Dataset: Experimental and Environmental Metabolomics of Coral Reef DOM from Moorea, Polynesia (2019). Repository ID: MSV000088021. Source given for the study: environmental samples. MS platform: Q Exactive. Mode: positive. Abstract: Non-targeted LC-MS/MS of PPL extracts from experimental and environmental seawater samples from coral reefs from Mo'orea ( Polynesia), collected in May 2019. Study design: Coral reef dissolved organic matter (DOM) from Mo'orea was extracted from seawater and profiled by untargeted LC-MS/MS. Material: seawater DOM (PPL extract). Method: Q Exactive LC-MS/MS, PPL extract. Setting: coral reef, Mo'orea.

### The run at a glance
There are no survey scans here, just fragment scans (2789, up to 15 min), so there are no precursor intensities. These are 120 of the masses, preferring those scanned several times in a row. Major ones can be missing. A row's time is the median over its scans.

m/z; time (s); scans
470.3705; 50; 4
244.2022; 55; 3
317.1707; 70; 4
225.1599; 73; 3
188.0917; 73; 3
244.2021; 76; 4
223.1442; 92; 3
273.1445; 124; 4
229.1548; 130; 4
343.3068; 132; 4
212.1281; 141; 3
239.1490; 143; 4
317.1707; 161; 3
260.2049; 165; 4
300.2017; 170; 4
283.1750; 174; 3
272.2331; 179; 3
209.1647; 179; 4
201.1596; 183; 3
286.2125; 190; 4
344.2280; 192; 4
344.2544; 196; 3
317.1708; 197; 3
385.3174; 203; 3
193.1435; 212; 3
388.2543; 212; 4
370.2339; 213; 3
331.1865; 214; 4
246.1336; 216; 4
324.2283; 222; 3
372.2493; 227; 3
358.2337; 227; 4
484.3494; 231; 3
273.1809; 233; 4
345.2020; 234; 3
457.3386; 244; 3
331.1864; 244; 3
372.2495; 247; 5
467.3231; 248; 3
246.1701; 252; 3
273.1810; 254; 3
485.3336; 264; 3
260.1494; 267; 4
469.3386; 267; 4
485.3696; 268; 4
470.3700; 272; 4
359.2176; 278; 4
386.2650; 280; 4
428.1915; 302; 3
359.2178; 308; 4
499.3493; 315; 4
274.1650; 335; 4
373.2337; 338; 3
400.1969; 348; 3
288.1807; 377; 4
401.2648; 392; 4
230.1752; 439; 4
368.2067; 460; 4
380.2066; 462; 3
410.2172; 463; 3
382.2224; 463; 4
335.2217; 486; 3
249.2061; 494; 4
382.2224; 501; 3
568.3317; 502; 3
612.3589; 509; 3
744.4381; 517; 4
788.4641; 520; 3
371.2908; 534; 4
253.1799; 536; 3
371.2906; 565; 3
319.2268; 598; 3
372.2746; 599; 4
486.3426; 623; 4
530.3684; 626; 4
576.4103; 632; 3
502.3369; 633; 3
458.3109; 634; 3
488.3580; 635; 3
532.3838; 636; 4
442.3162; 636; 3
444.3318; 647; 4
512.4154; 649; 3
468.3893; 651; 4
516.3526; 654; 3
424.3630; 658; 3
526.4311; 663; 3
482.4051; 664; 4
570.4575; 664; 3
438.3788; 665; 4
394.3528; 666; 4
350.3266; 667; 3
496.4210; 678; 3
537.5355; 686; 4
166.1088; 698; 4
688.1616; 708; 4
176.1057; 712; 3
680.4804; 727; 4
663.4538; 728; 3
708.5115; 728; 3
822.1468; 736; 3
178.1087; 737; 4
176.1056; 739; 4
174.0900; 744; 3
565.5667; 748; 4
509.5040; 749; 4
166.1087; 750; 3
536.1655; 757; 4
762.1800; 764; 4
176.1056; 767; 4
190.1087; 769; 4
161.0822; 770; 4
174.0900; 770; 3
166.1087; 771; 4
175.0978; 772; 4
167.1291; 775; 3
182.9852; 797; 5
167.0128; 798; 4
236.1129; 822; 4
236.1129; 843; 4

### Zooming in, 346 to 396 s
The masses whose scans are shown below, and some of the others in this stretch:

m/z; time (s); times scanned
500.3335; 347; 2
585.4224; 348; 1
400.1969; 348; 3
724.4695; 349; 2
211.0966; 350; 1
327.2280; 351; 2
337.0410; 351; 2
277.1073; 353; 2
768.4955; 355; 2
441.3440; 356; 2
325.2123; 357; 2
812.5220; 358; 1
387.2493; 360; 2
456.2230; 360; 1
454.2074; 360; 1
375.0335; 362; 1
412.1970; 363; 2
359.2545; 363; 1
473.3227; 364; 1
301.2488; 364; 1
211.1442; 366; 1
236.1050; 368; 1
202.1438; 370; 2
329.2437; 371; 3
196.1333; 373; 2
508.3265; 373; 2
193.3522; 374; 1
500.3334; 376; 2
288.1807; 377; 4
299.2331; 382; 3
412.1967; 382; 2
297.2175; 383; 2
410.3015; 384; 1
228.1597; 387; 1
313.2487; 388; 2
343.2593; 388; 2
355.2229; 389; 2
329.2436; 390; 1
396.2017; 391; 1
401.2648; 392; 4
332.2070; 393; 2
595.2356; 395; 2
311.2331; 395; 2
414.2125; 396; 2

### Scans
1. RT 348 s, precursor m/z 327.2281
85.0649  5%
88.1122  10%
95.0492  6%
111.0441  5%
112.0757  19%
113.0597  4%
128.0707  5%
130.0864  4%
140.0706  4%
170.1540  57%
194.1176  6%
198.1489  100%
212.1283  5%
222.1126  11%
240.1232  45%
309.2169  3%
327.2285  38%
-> Composition C17H31N2O4+; not identified further. Estimated probability 0.99.

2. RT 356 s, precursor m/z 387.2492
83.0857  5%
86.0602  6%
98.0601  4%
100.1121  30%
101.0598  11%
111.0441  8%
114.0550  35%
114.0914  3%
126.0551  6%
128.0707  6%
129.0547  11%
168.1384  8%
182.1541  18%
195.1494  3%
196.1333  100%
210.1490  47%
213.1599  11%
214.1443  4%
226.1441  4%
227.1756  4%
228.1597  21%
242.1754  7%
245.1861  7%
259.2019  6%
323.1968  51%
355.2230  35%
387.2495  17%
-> Ion C19H35N2O6+, likely [M+H]+ of C19H34N2O6; structure open. Estimated probability 1.00.

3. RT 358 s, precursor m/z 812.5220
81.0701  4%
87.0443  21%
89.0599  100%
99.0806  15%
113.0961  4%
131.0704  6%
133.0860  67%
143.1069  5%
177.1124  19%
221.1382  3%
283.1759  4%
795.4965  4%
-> Ion C36H78NO18+, likely [M+NH4]+ of C36H74O18; structure open. Estimated probability 0.91. Likely class: Organooxygen compounds.

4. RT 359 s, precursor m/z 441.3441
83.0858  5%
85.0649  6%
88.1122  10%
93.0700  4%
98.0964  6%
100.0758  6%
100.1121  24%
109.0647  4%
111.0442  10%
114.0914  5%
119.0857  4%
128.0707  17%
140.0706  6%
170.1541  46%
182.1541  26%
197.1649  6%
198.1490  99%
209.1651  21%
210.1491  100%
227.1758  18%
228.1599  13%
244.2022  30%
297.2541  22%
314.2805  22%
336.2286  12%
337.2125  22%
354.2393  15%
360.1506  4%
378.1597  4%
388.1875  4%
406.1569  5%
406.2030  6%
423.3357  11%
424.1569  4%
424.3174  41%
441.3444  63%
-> Assigned product ions: 424.3174 C23H42N3O4+, 244.2022 C12H26N3O2+, 210.1491 C12H20NO2+, 198.1490 C11H20NO2+, 182.1541 C11H20NO+, 170.1541 C10H20NO+. Ion C23H45N4O4+, likely [M+H]+ of C23H44N4O4; structure open. Estimated probability 0.98.

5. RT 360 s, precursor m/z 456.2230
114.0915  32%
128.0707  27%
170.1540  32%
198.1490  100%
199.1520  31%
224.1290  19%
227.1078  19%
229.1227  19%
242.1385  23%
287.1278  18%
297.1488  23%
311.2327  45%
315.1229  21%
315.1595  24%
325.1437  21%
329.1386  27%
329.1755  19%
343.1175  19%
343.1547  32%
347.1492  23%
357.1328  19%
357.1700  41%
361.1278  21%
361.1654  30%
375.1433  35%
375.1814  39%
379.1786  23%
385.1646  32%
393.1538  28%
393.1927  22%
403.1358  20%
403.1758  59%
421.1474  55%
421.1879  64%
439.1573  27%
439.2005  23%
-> Assigned ions: 403.1758 C22H27O7+, 375.1814 C21H27O6+, 375.1433 C20H23O7+, 357.1700 C21H25O5+, 198.1490 C11H20NO2+, 170.1540 C10H20NO+. Composition C22H34NO9+; not identified further. Estimated probability 0.98.

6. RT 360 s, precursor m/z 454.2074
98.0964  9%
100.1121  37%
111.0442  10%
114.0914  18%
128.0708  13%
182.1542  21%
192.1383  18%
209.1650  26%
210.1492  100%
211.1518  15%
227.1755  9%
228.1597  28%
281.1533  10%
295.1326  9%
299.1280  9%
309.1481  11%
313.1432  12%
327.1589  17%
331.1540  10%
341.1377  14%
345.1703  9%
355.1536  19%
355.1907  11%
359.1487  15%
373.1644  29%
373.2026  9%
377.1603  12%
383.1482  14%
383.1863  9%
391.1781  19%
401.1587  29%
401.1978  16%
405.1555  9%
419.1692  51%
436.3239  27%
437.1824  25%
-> Composition C22H32NO9+; not identified further. Estimated probability 0.99.

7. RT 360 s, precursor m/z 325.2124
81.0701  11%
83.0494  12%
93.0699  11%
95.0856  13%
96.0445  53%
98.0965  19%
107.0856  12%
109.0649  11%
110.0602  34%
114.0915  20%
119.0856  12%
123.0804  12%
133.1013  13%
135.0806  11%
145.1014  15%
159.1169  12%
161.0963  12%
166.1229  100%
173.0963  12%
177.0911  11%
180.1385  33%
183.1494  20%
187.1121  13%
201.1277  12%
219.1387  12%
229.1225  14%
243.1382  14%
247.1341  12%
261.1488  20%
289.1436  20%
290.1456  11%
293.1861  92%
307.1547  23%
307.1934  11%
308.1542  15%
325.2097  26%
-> Best ion formula, uncertain: C17H29N2O4+. This scan alone may not settle the call. Estimated probability 0.79.

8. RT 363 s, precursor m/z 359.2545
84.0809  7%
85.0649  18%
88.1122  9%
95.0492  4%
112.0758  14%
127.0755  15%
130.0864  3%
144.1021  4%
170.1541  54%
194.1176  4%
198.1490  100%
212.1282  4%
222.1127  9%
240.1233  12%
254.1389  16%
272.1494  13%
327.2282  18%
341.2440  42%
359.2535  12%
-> Peaks explained: 341.2440 C18H33N2O4+, 198.1490 C11H20NO2+, 170.1541 C10H20NO+. Ion C18H35N2O5+, likely [M+H]+ of C18H34N2O5; structure open. Estimated probability 0.99.

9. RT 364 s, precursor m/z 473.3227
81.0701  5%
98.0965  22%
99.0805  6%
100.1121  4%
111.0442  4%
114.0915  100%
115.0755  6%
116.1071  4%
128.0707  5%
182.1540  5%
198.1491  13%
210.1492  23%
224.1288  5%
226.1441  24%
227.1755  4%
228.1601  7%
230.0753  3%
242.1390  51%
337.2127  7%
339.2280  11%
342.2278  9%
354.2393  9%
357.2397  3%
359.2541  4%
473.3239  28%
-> Best ion formula, uncertain: C24H45N2O7+. Estimated probability 0.56.

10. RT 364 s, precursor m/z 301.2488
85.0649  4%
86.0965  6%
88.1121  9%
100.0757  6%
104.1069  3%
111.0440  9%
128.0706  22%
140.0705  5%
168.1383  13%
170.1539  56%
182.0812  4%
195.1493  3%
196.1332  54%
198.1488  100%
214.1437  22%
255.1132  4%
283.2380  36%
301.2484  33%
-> Ion C16H33N2O3+, likely [M+H]+ of C16H32N2O3; structure open. Estimated probability 0.97. Likely class: Fatty Acyls.
Candidates for C16H32N2O3 [M+H]+, with the chance of each:
CCCCCNC(=O)CCCCC(=O)NCCCCCO (in silico): 0.18
other: 0.82

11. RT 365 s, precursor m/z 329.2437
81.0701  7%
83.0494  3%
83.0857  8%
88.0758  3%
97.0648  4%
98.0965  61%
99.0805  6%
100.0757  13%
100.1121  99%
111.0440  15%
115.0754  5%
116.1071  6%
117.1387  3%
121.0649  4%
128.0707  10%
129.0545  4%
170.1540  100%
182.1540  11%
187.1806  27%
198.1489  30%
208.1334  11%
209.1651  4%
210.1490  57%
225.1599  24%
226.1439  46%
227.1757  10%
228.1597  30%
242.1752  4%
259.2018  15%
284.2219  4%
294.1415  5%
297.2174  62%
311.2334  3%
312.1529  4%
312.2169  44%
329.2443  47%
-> Fragments: 297.2174 C16H29N2O3+, 226.1439 C12H20NO3+, 210.1490 C12H20NO2+, 170.1540 C10H20NO+, 100.1121 C6H14N+, 98.0965 C6H12N+. Ion C17H33N2O4+, likely [M+H]+ of C17H32N2O4; structure open. Estimated probability 0.97. Likely class: Fatty Acyls.

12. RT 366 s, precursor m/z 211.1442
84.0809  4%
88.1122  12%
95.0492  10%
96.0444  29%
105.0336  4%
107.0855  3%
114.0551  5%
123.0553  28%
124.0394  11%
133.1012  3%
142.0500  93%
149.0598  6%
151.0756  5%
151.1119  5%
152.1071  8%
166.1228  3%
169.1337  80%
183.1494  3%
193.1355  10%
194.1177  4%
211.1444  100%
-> Ion C11H19N2O2+, likely [M+H]+ of C11H18N2O2; structure open. Estimated probability 0.93.

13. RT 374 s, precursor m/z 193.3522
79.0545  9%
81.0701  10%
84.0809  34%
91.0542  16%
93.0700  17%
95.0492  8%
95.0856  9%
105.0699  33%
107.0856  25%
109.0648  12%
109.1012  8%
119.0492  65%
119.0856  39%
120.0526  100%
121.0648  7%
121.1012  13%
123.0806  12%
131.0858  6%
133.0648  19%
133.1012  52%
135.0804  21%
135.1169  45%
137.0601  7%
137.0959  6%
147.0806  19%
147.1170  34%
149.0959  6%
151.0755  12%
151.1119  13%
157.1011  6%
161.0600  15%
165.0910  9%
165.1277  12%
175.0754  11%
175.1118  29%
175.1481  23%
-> Not annotated.

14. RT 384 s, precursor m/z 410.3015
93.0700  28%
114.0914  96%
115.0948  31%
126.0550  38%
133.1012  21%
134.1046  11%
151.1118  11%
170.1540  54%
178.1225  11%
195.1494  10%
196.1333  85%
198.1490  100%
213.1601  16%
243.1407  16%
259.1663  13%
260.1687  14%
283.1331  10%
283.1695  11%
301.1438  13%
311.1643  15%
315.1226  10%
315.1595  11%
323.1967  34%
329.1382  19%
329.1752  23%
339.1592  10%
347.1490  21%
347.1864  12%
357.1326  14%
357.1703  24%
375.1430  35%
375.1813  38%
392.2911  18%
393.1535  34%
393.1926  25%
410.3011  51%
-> Best ion formula, uncertain: C22H40N3O4+. This ion alone may not settle the call. Estimated probability 0.76.

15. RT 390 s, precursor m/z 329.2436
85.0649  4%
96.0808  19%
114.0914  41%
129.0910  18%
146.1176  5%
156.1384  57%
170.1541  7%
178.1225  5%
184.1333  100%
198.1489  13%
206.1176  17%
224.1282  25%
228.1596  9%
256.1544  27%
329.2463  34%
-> Ion C17H33N2O4+, likely [M+H]+ of C17H32N2O4; structure open. Estimated probability 0.98. Likely class: Fatty Acyls.
Candidates for C17H32N2O4 [M+H]+, with the chance of each:
CCCCNC(=O)CCCCC(=O)NCCCCCC(=O)OC (in silico): 0.13
other: 0.87

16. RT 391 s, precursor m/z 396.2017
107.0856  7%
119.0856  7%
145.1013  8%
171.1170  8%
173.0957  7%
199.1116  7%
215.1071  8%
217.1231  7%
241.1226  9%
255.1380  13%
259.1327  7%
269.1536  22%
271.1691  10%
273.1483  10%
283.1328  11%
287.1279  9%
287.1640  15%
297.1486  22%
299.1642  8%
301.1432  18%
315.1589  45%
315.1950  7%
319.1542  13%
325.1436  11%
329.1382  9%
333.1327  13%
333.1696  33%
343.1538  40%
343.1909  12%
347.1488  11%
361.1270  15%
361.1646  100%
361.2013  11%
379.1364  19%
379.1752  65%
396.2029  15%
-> Ion C20H30NO7+, likely [M+NH4]+ of C20H26O7; structure open. Estimated probability 0.99.

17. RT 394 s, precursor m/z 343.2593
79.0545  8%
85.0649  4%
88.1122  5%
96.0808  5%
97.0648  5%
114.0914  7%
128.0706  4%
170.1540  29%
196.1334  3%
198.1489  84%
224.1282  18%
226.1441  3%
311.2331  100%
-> Assigned product ions: 311.2331 C17H31N2O3+, 198.1489 C11H20NO2+, 170.1540 C10H20NO+, 79.0545 C6H7+. Ion C18H35N2O4+, likely [M+H]+ of C18H34N2O4; structure open. Estimated probability 0.99.

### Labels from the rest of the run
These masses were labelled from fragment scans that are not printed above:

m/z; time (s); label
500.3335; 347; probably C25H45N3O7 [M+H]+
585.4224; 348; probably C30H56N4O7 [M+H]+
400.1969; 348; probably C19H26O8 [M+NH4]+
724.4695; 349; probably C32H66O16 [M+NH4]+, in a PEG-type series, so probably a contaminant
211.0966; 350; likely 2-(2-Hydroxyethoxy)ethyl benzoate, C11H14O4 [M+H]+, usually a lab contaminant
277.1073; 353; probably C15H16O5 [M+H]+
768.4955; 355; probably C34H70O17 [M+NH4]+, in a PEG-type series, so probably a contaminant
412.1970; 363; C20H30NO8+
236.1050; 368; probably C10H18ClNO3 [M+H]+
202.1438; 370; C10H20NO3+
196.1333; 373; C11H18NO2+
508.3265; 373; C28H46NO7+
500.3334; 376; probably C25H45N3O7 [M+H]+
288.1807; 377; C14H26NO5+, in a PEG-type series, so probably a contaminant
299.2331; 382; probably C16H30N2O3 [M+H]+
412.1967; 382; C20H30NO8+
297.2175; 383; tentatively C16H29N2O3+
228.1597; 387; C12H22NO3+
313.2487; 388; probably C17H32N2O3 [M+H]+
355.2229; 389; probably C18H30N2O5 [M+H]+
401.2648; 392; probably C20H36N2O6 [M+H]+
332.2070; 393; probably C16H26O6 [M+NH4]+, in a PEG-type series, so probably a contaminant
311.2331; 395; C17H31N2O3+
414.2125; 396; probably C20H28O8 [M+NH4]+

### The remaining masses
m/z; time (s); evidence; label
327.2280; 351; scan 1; C17H31N2O4+
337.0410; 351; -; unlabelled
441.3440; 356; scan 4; probably C23H44N4O4 [M+H]+
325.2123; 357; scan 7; tentatively C17H29N2O4+
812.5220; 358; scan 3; probably C36H74O18 [M+NH4]+, in a PEG-type series, so probably a contaminant
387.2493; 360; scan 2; probably C19H34N2O6 [M+H]+
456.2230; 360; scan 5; C22H34NO9+
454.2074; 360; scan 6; C22H32NO9+
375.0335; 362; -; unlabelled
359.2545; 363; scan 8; probably C18H34N2O5 [M+H]+
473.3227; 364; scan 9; tentatively C24H45N2O7+
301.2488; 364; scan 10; probably C16H32N2O3 [M+H]+
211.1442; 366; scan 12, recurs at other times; probably C11H18N2O2 [M+H]+ (perhaps background, or a peak's tail)
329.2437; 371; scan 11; probably C17H32N2O4 [M+H]+
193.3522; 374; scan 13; unlabelled
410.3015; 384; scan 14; tentatively C22H40N3O4+
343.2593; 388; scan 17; probably C18H34N2O4 [M+H]+
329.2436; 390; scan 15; probably C17H32N2O4 [M+H]+
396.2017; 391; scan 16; probably C20H26O7 [M+NH4]+
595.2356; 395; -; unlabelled